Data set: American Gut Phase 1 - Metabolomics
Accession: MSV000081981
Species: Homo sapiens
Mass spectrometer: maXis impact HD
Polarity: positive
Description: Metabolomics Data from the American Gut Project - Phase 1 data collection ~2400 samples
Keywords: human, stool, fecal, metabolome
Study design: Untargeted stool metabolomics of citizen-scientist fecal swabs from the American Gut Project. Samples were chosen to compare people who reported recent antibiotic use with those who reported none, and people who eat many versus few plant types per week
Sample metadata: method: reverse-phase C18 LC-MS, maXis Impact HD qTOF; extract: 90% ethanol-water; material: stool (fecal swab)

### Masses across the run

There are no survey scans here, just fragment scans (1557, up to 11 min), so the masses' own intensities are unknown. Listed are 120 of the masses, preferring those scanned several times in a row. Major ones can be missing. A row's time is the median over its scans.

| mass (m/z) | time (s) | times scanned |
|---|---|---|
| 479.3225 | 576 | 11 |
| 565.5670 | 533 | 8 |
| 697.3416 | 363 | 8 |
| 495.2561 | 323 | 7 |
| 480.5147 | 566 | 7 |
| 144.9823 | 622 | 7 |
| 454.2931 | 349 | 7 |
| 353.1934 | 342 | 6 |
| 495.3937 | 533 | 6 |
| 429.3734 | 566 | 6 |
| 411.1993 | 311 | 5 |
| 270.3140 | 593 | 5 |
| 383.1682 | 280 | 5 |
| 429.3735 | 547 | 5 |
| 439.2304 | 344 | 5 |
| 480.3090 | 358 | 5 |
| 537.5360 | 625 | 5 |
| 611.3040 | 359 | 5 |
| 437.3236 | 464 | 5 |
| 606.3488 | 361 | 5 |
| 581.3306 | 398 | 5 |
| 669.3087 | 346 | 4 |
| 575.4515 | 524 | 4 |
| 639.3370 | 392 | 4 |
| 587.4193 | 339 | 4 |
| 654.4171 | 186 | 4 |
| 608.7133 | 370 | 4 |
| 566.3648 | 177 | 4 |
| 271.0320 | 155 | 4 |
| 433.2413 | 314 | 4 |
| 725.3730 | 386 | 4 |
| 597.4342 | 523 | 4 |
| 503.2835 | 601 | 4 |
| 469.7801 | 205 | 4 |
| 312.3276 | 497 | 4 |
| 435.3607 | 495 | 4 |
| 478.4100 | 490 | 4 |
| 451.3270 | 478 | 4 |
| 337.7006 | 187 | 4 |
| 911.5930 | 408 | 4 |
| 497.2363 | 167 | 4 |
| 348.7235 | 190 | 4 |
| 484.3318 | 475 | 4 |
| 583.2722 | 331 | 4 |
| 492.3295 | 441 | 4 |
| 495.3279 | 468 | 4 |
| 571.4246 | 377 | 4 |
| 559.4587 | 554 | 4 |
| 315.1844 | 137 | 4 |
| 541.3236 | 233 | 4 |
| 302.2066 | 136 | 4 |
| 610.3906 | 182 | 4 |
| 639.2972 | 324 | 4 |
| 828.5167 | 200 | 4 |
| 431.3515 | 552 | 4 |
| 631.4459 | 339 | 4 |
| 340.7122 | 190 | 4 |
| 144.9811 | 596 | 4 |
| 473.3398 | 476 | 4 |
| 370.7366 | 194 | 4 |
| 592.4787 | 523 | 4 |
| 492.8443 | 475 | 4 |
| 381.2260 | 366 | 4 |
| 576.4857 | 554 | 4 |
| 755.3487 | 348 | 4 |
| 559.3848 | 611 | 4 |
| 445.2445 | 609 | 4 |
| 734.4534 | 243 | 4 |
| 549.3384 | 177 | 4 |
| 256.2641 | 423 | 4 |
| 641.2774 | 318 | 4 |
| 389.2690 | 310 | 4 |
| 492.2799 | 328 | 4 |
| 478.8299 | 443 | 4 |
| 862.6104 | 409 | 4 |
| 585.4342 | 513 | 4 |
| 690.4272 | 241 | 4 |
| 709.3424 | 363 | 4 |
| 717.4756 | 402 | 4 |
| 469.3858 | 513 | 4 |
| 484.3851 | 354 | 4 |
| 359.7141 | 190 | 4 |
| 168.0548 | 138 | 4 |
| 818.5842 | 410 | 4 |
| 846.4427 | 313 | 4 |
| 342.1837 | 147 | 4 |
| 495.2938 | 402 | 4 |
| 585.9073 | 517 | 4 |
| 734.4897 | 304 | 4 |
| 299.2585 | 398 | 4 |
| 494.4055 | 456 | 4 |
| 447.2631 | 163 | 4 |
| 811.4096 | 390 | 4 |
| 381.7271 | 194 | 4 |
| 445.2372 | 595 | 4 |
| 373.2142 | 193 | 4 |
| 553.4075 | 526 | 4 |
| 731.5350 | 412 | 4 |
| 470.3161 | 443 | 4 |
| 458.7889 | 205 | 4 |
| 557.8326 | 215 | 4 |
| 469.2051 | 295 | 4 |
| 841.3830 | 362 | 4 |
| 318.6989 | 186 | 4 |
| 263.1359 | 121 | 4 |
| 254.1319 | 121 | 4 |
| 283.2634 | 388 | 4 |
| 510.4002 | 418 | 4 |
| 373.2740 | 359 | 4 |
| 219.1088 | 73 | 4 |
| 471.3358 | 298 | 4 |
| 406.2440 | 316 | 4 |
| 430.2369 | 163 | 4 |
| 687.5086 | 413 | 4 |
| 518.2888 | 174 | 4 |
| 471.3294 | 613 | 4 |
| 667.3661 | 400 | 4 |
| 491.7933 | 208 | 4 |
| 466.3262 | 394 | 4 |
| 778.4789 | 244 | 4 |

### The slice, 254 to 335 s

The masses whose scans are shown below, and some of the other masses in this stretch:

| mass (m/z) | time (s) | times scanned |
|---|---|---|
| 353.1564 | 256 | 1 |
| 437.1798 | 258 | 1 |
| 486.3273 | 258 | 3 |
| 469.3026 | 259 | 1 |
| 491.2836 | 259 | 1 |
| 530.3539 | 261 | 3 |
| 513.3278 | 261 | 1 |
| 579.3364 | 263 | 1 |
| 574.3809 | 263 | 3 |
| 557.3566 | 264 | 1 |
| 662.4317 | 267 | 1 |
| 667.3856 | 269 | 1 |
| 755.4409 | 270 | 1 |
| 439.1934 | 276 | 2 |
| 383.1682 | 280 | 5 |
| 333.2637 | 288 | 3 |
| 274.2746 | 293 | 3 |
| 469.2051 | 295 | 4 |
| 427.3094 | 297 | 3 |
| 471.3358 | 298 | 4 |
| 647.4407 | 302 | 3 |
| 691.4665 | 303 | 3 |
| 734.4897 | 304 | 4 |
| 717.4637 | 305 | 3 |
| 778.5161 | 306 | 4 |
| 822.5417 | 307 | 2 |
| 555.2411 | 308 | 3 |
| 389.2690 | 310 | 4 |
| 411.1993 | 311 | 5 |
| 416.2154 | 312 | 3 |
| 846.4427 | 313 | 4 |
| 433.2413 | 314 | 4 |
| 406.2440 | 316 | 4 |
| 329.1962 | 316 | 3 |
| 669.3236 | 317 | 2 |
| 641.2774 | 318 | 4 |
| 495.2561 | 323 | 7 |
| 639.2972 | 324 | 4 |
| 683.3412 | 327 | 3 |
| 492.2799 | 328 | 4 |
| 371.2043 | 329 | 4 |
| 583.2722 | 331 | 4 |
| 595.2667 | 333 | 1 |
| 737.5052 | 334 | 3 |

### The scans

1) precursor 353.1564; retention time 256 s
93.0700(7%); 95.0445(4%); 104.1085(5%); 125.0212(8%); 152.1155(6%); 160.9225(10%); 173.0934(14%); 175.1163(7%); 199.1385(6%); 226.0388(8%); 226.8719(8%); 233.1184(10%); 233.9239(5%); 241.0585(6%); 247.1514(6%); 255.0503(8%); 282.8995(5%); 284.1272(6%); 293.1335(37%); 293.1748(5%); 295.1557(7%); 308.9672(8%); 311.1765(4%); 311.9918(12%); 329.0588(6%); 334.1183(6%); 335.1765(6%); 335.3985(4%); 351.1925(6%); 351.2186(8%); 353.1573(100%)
Best ion formula, uncertain: C16H26NaO7+. A better scan would help confirm this.

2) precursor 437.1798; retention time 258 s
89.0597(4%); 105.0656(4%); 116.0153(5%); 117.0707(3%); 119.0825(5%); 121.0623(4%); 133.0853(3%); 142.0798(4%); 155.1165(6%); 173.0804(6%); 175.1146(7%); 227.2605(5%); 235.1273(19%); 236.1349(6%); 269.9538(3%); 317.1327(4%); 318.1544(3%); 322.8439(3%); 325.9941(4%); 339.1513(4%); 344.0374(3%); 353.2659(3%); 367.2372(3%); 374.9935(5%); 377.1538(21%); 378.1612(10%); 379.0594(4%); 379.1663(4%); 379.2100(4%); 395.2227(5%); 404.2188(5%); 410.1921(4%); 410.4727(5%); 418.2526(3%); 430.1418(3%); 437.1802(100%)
Best ion formula, uncertain: C20H30NaO9+. A better scan would help confirm this.

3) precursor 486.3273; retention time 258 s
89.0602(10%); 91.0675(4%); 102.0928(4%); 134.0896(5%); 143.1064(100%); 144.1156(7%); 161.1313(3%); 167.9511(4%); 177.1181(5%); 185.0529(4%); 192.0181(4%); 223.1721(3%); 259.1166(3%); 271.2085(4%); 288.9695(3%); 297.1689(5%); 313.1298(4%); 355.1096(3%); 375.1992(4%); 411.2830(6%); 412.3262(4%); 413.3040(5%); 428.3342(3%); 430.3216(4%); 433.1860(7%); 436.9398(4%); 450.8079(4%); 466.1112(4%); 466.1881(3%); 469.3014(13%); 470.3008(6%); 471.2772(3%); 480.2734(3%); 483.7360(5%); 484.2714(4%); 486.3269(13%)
Best ion formula, uncertain: C22H48NO10+. Another ion of the same compound would help confirm this. Estimated probability 0.76.
Assigned peaks:
  89.0602: C4H9O2+
  143.1064: C8H15O2+
  469.3014: C22H45O10+
  486.3269: C22H48NO10+ (precursor)

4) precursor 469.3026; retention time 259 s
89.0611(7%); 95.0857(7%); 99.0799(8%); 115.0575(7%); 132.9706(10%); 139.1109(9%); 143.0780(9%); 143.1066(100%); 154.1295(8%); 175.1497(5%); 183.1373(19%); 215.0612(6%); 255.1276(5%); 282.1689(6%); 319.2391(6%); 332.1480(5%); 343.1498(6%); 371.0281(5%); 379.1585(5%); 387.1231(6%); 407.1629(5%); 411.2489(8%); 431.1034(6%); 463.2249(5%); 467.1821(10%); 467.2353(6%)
The ion is C22H45O10+. A better scan would help confirm this. Estimated probability 0.92.
Assigned peaks:
  95.0857: C7H11+
  99.0799: C6H11O+
  139.1109: C9H15O+
  143.1066: C8H15O2+
  183.1373: C11H19O2+

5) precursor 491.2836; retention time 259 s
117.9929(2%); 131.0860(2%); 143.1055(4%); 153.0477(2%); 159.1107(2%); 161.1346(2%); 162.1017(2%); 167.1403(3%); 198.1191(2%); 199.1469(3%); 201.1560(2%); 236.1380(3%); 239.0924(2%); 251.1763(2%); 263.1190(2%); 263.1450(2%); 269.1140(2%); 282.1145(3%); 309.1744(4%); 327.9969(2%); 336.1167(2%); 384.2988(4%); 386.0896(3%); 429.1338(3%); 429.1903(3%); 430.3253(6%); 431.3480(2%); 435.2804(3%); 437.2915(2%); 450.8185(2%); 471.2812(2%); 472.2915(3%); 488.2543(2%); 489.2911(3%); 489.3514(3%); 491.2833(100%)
Best ion formula, uncertain: C22H44NaO10+. Another ion of the same compound would help confirm this.

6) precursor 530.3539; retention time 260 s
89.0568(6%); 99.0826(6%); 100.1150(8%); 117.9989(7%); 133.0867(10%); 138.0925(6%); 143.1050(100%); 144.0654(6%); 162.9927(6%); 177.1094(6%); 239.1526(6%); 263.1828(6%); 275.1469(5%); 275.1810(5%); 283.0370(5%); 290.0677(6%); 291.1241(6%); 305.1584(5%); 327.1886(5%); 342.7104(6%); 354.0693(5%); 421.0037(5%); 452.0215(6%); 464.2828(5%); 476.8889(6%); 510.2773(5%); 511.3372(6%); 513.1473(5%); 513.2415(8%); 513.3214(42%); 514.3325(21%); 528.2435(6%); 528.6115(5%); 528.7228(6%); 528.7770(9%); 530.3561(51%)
The ion is C24H52NO11+. A better scan would help confirm this.

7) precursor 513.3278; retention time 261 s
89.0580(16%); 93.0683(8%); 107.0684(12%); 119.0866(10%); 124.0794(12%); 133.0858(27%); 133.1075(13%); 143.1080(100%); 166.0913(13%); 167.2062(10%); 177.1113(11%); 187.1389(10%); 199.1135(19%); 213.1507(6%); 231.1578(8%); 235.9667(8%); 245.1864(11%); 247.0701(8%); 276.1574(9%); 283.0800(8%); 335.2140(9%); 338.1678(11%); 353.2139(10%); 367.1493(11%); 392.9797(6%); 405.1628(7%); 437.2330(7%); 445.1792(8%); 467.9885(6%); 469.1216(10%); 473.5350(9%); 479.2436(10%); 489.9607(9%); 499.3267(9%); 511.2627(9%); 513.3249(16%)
Best ion formula, uncertain: C24H49O11+. A better scan would help confirm this.

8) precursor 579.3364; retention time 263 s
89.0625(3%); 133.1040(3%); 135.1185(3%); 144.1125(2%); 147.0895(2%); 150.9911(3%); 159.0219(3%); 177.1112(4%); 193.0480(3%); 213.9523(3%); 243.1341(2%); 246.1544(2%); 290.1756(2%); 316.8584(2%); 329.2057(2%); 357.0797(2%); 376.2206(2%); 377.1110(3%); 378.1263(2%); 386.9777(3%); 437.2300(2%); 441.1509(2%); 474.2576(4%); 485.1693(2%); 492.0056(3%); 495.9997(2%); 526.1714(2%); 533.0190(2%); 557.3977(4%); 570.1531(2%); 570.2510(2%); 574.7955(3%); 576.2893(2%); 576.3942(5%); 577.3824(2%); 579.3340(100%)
The ion is C26H52NaO12+. Another ion of the same compound would help confirm this.

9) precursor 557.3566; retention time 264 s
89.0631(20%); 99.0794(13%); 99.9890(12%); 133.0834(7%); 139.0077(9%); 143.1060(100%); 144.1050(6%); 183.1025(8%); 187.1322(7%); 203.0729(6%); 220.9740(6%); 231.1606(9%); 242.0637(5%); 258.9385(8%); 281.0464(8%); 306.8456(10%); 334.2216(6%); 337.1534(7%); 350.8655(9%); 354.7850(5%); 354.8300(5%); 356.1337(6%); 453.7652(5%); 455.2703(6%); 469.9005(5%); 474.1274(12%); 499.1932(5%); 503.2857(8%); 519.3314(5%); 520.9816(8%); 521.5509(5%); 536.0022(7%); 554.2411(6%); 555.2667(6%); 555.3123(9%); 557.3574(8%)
The ion is C26H53O12+. A better scan would help confirm this. Estimated probability 0.93.
Assigned peaks:
  99.0794: C6H11O+
  143.1060: C8H15O2+
  187.1322: C10H19O3+
  557.3574: C26H53O12+ (precursor)

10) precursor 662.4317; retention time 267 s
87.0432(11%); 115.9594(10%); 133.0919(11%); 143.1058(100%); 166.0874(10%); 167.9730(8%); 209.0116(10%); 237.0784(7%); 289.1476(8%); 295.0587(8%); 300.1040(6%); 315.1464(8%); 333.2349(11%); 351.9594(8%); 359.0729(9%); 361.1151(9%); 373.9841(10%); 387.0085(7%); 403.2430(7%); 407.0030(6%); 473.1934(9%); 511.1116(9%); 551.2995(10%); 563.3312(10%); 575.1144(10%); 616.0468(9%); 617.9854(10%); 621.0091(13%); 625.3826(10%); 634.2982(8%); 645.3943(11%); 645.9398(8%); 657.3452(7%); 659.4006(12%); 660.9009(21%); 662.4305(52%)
The ion is C30H64NO14+. A better scan would help confirm this.

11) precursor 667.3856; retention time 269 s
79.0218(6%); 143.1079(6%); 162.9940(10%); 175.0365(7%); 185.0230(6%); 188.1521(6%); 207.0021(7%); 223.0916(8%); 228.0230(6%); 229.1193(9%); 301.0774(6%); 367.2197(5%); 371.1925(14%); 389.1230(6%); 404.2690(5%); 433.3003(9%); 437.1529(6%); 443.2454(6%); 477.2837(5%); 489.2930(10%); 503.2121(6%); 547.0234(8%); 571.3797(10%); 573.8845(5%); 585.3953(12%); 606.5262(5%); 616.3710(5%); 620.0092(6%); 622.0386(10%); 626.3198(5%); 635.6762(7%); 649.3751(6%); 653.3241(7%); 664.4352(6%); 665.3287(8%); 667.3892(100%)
Best ion formula, uncertain: C30H60NaO14+. Another ion of the same compound would help confirm this.

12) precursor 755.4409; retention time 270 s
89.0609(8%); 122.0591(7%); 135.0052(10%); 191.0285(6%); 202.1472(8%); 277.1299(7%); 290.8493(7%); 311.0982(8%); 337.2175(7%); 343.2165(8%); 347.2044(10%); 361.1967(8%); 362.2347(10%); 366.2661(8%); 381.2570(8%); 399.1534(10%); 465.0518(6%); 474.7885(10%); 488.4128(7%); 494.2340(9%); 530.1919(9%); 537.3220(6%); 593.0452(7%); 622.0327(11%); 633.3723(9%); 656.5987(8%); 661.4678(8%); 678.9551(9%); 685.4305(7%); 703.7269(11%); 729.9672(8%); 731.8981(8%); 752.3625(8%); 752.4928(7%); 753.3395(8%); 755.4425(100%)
Best ion formula, uncertain: C34H68NaO16+. Another ion of the same compound would help confirm this.

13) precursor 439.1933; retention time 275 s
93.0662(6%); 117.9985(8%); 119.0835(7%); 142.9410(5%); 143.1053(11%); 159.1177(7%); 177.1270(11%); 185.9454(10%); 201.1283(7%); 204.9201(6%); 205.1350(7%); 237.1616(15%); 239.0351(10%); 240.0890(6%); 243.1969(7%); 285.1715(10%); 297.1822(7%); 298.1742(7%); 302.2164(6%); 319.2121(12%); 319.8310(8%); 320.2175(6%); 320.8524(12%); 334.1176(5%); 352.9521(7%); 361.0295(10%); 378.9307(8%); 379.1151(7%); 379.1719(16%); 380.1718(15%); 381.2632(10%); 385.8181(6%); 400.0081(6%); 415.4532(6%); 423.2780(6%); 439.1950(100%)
Best ion formula, uncertain: C20H32NaO9+. A better scan would help confirm this.

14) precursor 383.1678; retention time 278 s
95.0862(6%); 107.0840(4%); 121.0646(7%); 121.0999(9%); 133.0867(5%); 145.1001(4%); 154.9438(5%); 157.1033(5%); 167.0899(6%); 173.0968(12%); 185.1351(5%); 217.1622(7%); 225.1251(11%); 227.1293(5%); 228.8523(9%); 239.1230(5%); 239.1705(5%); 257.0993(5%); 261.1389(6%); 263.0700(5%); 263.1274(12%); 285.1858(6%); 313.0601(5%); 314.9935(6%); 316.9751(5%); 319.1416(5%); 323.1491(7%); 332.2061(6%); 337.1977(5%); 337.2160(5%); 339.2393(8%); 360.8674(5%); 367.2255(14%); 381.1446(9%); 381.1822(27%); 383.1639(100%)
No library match. Formula: undetermined. Fragments with one fitting formula: 145.1001 C11H13+, 95.0862 C7H11+.

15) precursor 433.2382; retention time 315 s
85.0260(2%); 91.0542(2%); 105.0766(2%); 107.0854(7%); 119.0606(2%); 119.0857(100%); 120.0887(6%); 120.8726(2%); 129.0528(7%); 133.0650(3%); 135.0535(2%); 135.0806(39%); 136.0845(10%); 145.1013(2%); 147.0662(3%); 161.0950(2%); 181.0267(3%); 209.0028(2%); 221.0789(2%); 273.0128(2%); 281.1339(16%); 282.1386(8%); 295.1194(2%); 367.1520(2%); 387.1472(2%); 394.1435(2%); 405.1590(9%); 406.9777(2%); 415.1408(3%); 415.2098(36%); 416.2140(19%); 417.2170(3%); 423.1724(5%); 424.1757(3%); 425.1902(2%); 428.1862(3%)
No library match. Formula: undetermined. Fragments with one fitting formula: 135.0806 C9H11O+, 119.0857 C9H11+, 107.0854 C8H11+.

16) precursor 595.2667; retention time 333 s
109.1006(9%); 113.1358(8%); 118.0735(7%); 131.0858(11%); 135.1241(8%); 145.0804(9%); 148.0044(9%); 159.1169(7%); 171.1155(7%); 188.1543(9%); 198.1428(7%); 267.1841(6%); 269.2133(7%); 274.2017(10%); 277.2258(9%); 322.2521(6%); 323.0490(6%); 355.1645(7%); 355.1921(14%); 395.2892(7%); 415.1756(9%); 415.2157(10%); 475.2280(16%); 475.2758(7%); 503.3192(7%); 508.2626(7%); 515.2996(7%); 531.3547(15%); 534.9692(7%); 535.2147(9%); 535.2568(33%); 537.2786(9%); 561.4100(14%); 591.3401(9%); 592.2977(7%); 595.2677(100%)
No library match. Formula: undetermined. Neutral losses: HPO3 to 515.2996. Fragments with one fitting formula: 159.1169 C12H15+, 131.0858 C10H11+, 109.1006 C8H13+.

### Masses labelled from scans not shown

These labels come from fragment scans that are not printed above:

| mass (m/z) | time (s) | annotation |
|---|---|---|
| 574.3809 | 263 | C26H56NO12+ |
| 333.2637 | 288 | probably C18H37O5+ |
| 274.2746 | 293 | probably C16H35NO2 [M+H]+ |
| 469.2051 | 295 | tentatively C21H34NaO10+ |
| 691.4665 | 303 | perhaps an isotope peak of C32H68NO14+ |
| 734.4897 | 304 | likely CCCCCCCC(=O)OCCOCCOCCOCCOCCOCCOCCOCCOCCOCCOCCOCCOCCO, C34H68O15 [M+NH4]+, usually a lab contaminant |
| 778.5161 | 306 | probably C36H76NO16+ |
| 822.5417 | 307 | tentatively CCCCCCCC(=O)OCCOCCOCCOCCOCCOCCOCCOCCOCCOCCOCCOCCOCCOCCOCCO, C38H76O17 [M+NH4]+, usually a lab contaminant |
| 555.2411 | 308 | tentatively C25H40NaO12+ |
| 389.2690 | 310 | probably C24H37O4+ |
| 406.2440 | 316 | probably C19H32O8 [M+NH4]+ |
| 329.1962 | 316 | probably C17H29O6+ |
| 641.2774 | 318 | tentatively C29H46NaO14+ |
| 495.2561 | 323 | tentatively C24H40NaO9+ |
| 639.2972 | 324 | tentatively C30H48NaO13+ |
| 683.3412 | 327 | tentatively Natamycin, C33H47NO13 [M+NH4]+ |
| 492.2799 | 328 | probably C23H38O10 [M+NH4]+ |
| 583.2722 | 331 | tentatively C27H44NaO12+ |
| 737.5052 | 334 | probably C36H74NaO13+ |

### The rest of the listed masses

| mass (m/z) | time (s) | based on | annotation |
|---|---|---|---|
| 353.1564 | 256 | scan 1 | tentatively C16H26NaO7+ |
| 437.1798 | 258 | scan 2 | tentatively C20H30NaO9+ |
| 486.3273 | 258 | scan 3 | tentatively C22H48NO10+ |
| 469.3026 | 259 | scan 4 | probably C22H45O10+ |
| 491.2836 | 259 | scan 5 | tentatively C22H44NaO10+ |
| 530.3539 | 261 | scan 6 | probably C24H52NO11+ |
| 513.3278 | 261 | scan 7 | tentatively C24H49O11+ |
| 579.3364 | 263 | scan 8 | probably C26H52NaO12+ |
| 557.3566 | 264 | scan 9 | probably C26H53O12+ |
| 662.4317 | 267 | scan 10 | probably C30H64NO14+ |
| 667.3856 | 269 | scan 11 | tentatively C30H60NaO14+ |
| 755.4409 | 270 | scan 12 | tentatively C34H68NaO16+ |
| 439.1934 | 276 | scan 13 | tentatively C20H32NaO9+ |
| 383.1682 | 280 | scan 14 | unlabelled |
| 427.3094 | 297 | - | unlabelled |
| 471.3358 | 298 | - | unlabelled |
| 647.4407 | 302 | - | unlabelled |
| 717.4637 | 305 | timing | probably [M+H]+ of the molecule that gives 734.4897 (C34H68O15), usually a lab contaminant |
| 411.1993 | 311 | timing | probably [M+Na]+ of the molecule that gives 406.2440 (C19H32O8) |
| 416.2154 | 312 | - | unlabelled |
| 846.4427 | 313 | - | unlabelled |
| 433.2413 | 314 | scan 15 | unlabelled |
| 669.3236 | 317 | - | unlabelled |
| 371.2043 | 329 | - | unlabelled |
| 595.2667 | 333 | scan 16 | unlabelled |

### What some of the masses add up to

- At 304 s, 2 masses probably come from one molecule, likely CCCCCCCC(=O)OCCOCCOCCOCCOCCOCCOCCOCCOCCOCCOCCOCCOCCO (C34H68O15), usually a lab contaminant: 734.4897 [M+NH4]+ and 717.4637 [M+H]+.
- At 316 s, 2 masses probably come from one molecule, C19H32O8: 406.2440 [M+NH4]+ and 411.1993 [M+Na]+.